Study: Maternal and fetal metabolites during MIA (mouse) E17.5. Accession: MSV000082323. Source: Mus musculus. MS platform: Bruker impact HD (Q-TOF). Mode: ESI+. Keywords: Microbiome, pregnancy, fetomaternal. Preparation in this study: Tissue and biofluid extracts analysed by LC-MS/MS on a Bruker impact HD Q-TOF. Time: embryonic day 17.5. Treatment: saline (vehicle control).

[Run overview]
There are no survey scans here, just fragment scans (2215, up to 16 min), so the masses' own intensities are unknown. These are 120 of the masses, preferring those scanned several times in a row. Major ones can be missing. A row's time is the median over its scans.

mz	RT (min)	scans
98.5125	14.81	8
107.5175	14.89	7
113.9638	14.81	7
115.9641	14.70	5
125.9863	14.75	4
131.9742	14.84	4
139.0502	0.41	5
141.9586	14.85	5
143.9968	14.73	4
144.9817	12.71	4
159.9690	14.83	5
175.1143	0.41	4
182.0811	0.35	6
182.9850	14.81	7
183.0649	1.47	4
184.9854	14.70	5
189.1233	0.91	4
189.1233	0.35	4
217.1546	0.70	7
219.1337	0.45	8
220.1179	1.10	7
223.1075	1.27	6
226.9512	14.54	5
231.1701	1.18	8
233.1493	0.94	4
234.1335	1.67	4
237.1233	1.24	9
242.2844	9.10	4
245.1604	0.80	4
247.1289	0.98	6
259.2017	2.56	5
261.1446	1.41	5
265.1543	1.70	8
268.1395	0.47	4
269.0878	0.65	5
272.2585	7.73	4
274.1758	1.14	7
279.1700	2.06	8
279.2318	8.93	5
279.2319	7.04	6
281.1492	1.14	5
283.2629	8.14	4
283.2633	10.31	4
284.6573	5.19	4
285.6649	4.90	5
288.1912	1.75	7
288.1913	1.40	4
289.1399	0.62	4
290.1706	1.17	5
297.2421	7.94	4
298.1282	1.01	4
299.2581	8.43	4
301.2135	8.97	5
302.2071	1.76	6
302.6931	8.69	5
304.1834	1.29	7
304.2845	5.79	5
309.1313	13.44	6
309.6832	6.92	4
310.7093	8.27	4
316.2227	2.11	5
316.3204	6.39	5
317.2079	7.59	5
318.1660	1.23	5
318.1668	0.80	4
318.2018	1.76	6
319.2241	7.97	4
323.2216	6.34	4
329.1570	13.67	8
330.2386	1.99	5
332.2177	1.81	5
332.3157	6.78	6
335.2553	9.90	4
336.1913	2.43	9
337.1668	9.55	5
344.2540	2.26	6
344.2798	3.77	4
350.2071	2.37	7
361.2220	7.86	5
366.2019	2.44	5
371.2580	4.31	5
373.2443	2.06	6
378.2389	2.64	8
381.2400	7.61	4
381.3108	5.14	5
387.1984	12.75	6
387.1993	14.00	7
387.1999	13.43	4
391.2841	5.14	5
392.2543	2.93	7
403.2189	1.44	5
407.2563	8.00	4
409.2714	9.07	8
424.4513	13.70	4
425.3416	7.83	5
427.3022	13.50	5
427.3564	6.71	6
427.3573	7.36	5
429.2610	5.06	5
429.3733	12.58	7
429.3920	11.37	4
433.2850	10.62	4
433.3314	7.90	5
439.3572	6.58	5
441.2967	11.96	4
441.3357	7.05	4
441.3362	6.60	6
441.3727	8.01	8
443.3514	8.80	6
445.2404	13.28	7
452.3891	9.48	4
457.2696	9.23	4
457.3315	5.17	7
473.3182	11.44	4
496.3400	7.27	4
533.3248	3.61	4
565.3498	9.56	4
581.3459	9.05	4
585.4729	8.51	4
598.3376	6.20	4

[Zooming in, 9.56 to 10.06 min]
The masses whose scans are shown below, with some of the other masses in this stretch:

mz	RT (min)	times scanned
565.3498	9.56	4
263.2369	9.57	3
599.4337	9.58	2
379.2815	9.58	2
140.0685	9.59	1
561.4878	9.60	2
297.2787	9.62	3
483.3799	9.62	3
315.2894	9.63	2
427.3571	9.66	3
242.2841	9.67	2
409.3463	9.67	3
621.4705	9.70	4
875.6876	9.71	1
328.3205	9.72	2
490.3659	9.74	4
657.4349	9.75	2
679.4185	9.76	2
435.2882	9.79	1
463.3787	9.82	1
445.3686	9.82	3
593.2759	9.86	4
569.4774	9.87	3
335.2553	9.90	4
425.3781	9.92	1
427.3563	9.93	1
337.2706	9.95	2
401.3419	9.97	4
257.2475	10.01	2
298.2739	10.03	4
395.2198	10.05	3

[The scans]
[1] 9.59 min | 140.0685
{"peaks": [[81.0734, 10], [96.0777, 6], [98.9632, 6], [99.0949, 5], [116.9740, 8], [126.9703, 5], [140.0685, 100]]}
Best ion formula, uncertain: C5H11NNaO2+. Another ion of the same compound would help confirm this.

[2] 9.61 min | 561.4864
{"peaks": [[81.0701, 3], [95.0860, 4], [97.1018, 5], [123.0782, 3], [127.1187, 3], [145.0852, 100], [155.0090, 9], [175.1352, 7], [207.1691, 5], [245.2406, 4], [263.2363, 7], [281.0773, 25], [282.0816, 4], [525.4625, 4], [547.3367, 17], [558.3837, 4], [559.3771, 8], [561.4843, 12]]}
Ion formula C36H65O4+; adduct and structure open. A better scan would help confirm this.
Peak formulas, by exact mass: m/z 95.0860 C7H11+ | m/z 97.1018 C7H13+ | m/z 145.0852 C7H13O3+ | m/z 263.2363 C18H31O+ | m/z 561.4843 C36H65O4+ precursor

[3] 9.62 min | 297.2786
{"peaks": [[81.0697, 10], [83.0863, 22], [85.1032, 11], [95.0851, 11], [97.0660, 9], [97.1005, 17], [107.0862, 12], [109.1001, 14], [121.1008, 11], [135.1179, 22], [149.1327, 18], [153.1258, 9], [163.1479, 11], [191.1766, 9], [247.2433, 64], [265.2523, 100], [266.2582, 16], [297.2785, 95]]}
C19H37O2+; most likely C19H36O2 as [M+H]+. No structure assigned. Likely class: Fatty Acyls.
Peak formulas, by exact mass: m/z 81.0697 C6H9+ | m/z 83.0863 C6H11+ | m/z 95.0851 C7H11+ | m/z 97.1005 C7H13+ | m/z 107.0862 C8H11+ | m/z 109.1001 C8H13+ | m/z 121.1008 C9H13+ | m/z 149.1327 C11H17+ | m/z 163.1479 C12H19+ | m/z 265.2523 C18H33O+ (CH4O lost) | m/z 297.2785 C19H37O2+ precursor

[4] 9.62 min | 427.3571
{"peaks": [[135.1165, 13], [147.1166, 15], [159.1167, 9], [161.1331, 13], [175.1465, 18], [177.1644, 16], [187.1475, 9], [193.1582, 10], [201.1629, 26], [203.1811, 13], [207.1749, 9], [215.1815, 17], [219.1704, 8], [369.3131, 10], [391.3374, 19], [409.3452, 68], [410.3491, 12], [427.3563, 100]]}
Ion formula C29H47O2+; adduct and structure open.
Peak formulas, by exact mass: m/z 135.1165 C10H15+ | m/z 147.1166 C11H15+ | m/z 159.1167 C12H15+ | m/z 161.1331 C12H17+ | m/z 177.1644 C13H21+ | m/z 187.1475 C14H19+ | m/z 193.1582 C13H21O+ | m/z 201.1629 C15H21+ | m/z 207.1749 C14H23O+ | m/z 409.3452 C29H45O+ (H2O lost) | m/z 427.3563 C29H47O2+ precursor

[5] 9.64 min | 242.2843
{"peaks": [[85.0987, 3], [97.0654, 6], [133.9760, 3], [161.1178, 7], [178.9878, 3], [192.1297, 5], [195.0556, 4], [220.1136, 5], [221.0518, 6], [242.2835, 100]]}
Best ion formula, uncertain: C16H36N+.

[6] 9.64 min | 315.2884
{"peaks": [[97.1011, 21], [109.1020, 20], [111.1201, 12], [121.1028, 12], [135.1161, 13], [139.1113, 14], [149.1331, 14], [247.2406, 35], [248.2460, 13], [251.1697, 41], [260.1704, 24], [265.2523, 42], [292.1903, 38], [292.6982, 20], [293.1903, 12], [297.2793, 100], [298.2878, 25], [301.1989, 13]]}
Best ion formula, uncertain: C19H39O3+. A better scan would help confirm this.

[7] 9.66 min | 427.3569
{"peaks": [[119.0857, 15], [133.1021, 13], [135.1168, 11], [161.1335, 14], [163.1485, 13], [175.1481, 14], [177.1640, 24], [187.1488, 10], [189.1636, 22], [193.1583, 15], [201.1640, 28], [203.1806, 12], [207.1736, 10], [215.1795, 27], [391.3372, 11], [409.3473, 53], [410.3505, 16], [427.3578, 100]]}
C29H47O2+; most likely C29H46O2 as [M+H]+. No structure assigned.
Peak formulas, by exact mass: m/z 119.0857 C9H11+ | m/z 133.1021 C10H13+ | m/z 135.1168 C10H15+ | m/z 163.1485 C12H19+ | m/z 175.1481 C13H19+ | m/z 177.1640 C13H21+ | m/z 187.1488 C14H19+ | m/z 189.1636 C14H21+ | m/z 193.1583 C13H21O+ | m/z 201.1640 C15H21+ | m/z 207.1736 C14H23O+ | m/z 215.1795 C16H23+ | m/z 391.3372 C29H43+ (2 H2O lost) | m/z 409.3473 C29H45O+ (H2O lost) | m/z 427.3578 C29H47O2+ precursor

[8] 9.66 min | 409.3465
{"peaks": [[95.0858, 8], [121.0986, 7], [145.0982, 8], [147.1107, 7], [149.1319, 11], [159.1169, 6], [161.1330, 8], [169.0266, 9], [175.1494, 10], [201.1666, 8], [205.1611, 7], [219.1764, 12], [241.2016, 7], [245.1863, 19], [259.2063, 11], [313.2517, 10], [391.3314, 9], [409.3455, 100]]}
Appears at about the same time as scan 7, and the two masses fit one molecule, C29H46O2, as [M+H]+ there and [M+H-H2O]+ here. So this ion is probably C29H45O+.

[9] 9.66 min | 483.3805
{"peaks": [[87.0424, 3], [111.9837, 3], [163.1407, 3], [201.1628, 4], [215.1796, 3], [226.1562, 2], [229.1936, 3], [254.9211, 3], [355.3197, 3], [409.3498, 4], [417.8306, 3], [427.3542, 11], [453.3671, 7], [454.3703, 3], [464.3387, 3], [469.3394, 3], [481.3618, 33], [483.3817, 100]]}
Best ion formula, uncertain: C30H52NaO3+. A better scan would help confirm this.

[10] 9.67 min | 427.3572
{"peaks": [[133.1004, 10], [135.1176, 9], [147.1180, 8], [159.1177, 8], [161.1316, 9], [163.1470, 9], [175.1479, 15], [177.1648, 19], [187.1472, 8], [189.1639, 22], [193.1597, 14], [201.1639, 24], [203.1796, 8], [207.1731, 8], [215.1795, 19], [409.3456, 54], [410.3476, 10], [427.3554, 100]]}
Ion formula C29H47O2+; adduct and structure open.
Peak formulas, by exact mass: m/z 133.1004 C10H13+ | m/z 135.1176 C10H15+ | m/z 159.1177 C12H15+ | m/z 161.1316 C12H17+ | m/z 175.1479 C13H19+ | m/z 187.1472 C14H19+ | m/z 189.1639 C14H21+ | m/z 201.1639 C15H21+ | m/z 203.1796 C15H23+ | m/z 215.1795 C16H23+ | m/z 409.3456 C29H45O+ (H2O lost) | m/z 427.3554 C29H47O2+ precursor

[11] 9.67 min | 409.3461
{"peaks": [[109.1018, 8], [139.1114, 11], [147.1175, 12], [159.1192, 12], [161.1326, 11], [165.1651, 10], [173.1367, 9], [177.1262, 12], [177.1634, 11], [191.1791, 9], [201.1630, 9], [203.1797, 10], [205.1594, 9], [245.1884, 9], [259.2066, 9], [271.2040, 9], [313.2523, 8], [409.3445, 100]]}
Appears at about the same time as scan 7, and together they fit one molecule, C29H46O2, as [M+H]+ there and [M+H-H2O]+ here. So this ion is probably C29H45O+.

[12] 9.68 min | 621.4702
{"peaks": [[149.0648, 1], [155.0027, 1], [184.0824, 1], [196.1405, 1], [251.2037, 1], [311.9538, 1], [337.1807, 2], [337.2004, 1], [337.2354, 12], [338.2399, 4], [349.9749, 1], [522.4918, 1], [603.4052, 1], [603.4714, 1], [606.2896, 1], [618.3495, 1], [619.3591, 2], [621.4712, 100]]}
Best ion formula, uncertain: C35H66NaO7+.

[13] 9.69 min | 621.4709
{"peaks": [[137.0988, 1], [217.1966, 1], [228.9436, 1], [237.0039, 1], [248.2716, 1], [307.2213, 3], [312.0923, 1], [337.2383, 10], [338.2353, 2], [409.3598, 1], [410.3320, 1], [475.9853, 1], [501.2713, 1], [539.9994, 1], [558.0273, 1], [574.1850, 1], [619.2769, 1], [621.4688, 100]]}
Best ion formula, uncertain: C35H66NaO7+. Another ion of the same compound would help confirm this.

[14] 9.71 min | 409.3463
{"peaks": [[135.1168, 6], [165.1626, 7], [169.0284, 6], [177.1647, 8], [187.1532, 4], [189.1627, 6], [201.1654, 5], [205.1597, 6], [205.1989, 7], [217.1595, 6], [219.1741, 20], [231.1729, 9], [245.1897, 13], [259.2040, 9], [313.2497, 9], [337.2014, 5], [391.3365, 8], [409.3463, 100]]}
Elutes with scan 7, and together they fit one molecule, C29H46O2, as [M+H]+ there and [M+H-H2O]+ here. That would make the ion C29H45O+.

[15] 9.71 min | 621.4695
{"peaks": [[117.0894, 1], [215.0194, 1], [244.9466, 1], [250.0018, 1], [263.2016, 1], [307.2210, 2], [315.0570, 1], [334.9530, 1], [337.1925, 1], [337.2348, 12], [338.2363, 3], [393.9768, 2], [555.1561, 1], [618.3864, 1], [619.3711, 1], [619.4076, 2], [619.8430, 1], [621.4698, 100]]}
Best ion formula, uncertain: C35H66NaO7+.
Peak formulas, by exact mass: m/z 337.2348 C18H34NaO4+ | m/z 621.4698 C35H66NaO7+ precursor

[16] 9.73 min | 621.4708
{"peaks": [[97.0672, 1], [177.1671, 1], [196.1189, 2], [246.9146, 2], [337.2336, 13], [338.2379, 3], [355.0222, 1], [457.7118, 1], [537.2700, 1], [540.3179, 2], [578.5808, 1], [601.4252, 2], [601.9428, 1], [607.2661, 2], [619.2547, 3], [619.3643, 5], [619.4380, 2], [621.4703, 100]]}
Ion formula C35H66NaO7+; adduct and structure open. Another ion of the same compound would help confirm this.

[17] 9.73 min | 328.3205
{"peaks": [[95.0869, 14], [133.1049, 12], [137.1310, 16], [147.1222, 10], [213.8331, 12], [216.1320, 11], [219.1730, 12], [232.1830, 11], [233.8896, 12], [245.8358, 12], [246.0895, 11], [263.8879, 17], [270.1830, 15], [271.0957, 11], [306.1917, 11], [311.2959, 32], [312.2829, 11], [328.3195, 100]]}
Ion formula C20H42NO2+; adduct and structure open. Some main peaks are unassigned, so the spectrum may be mixed.

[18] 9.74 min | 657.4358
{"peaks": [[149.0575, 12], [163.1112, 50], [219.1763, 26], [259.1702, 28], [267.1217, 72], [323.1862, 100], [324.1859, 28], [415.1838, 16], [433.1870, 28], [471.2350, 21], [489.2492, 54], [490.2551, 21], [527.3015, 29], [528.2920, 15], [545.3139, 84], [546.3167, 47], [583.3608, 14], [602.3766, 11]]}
Tentatively CC(C)(C)c1cc(CCC(=O)OCC(CO)(CO)COC(=O)CCc2cc(C(C)(C)C)c(O)c(C(C)(C)C)c2)cc(C(C)(C)C)c1O or a related isomer (C39H60O8, [M+H]+).
Peak formulas, by exact mass: m/z 163.1112 C11H15O+ | m/z 259.1702 C17H23O2+ | m/z 267.1217 C14H19O5+ | m/z 323.1862 C18H27O5+ | m/z 324.1859 C25H24+• | m/z 433.1870 C23H29O8+ | m/z 489.2492 C27H37O8+ | m/z 527.3015 C31H43O7+ | m/z 546.3167 C31H46O8+• | m/z 583.3608 C35H51O7+ (C4H10O lost)
Possible structures for C39H60O8 [M+H]+ (probability): CC(C)(C)c1cc(CCC(=O)OCC(CO)(CO)COC(=O)CCc2cc(C(C)(C)C)c(O)c(C(C)(C)C)c2)cc(C(C)(C)C)c1O: 0.35 | CC(C)(C)c1cc(CCC(=O)OCC(C)(COC(=O)CCc2cc(C(C)(C)C)c(O)c(C(C)(C)C)c2)C(O)O)cc(C(C)(C)C)c1O: 0.04 | not listed: 0.61

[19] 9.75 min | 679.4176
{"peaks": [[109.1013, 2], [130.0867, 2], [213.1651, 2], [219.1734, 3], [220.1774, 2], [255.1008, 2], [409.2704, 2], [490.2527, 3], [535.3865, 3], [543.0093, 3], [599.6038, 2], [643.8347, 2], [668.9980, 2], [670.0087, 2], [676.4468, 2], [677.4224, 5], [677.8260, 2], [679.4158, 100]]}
Appears at about the same time as scan 18, and together they fit one molecule, C39H60O8, as [M+H]+ there and [M+Na]+ here. So this ion is probably C39H60NaO8+.

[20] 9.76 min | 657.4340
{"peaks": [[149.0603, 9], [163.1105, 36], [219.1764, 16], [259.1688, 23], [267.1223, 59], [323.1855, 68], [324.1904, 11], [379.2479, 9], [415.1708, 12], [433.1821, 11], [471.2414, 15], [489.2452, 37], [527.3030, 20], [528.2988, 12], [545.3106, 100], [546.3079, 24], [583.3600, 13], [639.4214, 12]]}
C39H61O8+; most likely C39H60O8 as [M+H]+. No structure assigned. A better scan would help confirm this.
Peak formulas, by exact mass: m/z 149.0603 C9H9O2+ | m/z 259.1688 C17H23O2+ | m/z 267.1223 C14H19O5+ | m/z 323.1855 C18H27O5+ | m/z 379.2479 C22H35O5+ | m/z 545.3106 C31H45O8+ | m/z 583.3600 C35H51O7+ (C4H10O lost)
Possible structures for C39H60O8 [M+H]+ (probability): CC(C)(C)c1cc(CCC(=O)OCC(CO)(CO)COC(=O)CCc2cc(C(C)(C)C)c(O)c(C(C)(C)C)c2)cc(C(C)(C)C)c1O: 0.45 | CC(C)(C)c1cc(CCC(=O)OCC(C)(COC(=O)CCc2cc(C(C)(C)C)c(O)c(C(C)(C)C)c2)C(O)O)cc(C(C)(C)C)c1O: 0.05 | not listed: 0.50

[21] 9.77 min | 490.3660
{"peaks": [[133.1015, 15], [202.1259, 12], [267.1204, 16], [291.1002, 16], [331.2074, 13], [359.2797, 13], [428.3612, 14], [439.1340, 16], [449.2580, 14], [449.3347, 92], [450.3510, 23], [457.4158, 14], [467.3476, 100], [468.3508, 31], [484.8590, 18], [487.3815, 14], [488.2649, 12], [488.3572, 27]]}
Low-mass fragments fit 133.1015 C10H13+.

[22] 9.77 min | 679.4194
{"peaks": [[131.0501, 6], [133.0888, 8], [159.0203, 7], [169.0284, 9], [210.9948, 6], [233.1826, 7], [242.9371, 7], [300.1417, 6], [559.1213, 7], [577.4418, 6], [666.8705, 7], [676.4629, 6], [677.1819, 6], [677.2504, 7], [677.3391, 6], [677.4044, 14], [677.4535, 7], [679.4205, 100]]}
Appears at about the same time as scan 18, and together they fit one molecule, C39H60O8, as [M+H]+ there and [M+Na]+ here. So this ion is probably C39H60NaO8+.

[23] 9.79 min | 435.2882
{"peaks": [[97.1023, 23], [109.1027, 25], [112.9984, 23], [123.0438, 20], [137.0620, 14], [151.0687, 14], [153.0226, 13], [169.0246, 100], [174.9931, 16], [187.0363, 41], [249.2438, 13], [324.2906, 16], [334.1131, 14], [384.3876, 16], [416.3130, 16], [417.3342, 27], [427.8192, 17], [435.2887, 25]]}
Low-mass fragments fit 169.0246 C6H5N2O4+, 123.0438 C7H7O2+.

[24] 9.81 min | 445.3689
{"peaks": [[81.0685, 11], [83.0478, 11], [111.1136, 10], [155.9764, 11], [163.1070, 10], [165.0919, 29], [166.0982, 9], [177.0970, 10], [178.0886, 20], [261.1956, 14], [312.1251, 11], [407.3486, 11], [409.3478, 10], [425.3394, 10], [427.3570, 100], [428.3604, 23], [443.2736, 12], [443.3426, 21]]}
Best ion formula, uncertain: C29H49O3+.

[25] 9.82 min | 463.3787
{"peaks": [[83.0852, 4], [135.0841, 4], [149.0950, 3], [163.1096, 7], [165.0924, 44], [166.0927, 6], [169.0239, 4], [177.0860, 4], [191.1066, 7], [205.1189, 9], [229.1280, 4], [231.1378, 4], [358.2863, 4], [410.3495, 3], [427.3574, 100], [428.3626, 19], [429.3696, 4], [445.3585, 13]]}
Best ion formula, uncertain: C29H51O4+. Another ion of the same compound would help confirm this.
Peak formulas, by exact mass: m/z 191.1066 C12H15O2+ | m/z 231.1378 C15H19O2+ | m/z 427.3574 C29H47O2+ (2 H2O lost)

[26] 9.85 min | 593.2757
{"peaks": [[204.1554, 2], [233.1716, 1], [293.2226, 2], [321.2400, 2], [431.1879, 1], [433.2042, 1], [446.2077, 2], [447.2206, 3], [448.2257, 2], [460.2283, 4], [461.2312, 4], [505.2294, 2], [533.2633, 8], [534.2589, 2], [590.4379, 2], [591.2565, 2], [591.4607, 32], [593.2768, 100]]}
Best ion formula, uncertain: C35H37N4O5+. A better scan would help confirm this.

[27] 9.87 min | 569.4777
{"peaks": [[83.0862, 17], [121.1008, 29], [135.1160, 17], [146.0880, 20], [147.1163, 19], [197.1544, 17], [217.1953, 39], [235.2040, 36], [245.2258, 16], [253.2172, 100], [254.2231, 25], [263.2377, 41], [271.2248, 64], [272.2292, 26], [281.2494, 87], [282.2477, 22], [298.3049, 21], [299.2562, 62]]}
Low-mass fragments fit 147.1163 C11H15+, 121.1008 C9H13+.

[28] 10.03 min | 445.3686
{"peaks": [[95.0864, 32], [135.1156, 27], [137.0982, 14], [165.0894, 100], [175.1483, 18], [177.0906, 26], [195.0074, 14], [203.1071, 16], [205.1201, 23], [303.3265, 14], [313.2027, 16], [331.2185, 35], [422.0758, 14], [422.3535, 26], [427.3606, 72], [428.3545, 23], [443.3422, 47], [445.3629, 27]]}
Best ion formula, uncertain: C29H49O3+. A better scan would help confirm this.

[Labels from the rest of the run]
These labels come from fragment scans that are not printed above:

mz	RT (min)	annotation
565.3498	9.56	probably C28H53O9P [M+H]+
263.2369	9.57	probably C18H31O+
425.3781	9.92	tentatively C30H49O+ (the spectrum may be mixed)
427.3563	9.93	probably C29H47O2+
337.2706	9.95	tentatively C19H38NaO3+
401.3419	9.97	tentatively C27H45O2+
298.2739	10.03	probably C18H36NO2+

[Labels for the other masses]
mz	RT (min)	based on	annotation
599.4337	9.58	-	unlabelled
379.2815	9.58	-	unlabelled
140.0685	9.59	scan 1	tentatively C5H11NNaO2+
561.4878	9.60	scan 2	probably C36H65O4+
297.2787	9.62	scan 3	probably C19H36O2 [M+H]+
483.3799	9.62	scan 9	tentatively C30H52NaO3+
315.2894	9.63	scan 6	tentatively C19H39O3+
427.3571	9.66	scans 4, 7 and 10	probably C29H46O2 [M+H]+
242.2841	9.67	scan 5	tentatively C16H36N+
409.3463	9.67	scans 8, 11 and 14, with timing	probably [M+H-H2O]+ of the molecule that gives 427.3571 (C29H46O2)
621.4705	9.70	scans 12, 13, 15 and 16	tentatively C35H66NaO7+
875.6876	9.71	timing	probably [2M+Na]+ of the molecule that gives 427.3571 (C29H46O2)
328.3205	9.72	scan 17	probably C20H42NO2+ (the spectrum may be mixed)
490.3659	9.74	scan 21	unlabelled
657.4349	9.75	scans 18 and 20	tentatively CC(C)(C)c1cc(CCC(=O)OCC(CO)(CO)COC(=O)CCc2cc(C(C)(C)C)c(O)c(C(C)(C)C)c2)cc(C(C)(C)C)c1O or an isomer, C39H60O8 [M+H]+, usually a lab contaminant
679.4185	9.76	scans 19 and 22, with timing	probably [M+Na]+ of the molecule that gives 657.4349 (C39H60O8), usually a lab contaminant
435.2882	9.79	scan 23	unlabelled
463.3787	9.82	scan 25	tentatively C29H51O4+
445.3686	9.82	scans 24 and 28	tentatively C29H49O3+
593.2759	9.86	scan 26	tentatively C35H37N4O5+
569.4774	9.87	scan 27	unlabelled
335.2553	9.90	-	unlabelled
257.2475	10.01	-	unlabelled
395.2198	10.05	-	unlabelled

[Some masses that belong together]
- At 9.66 min, 3 masses probably come from one molecule, C29H46O2: 427.3571 [M+H]+, 409.3463 [M+H-H2O]+ and 875.6876 [2M+Na]+.
- At 9.75 min, 2 masses probably come from one molecule, tentatively CC(C)(C)c1cc(CCC(=O)OCC(CO)(CO)COC(=O)CCc2cc(C(C)(C)C)c(O)c(C(C)(C)C)c2)cc(C(C)(C)C)c1O or an isomer (C39H60O8), usually a lab contaminant: 657.4349 [M+H]+ and 679.4185 [M+Na]+.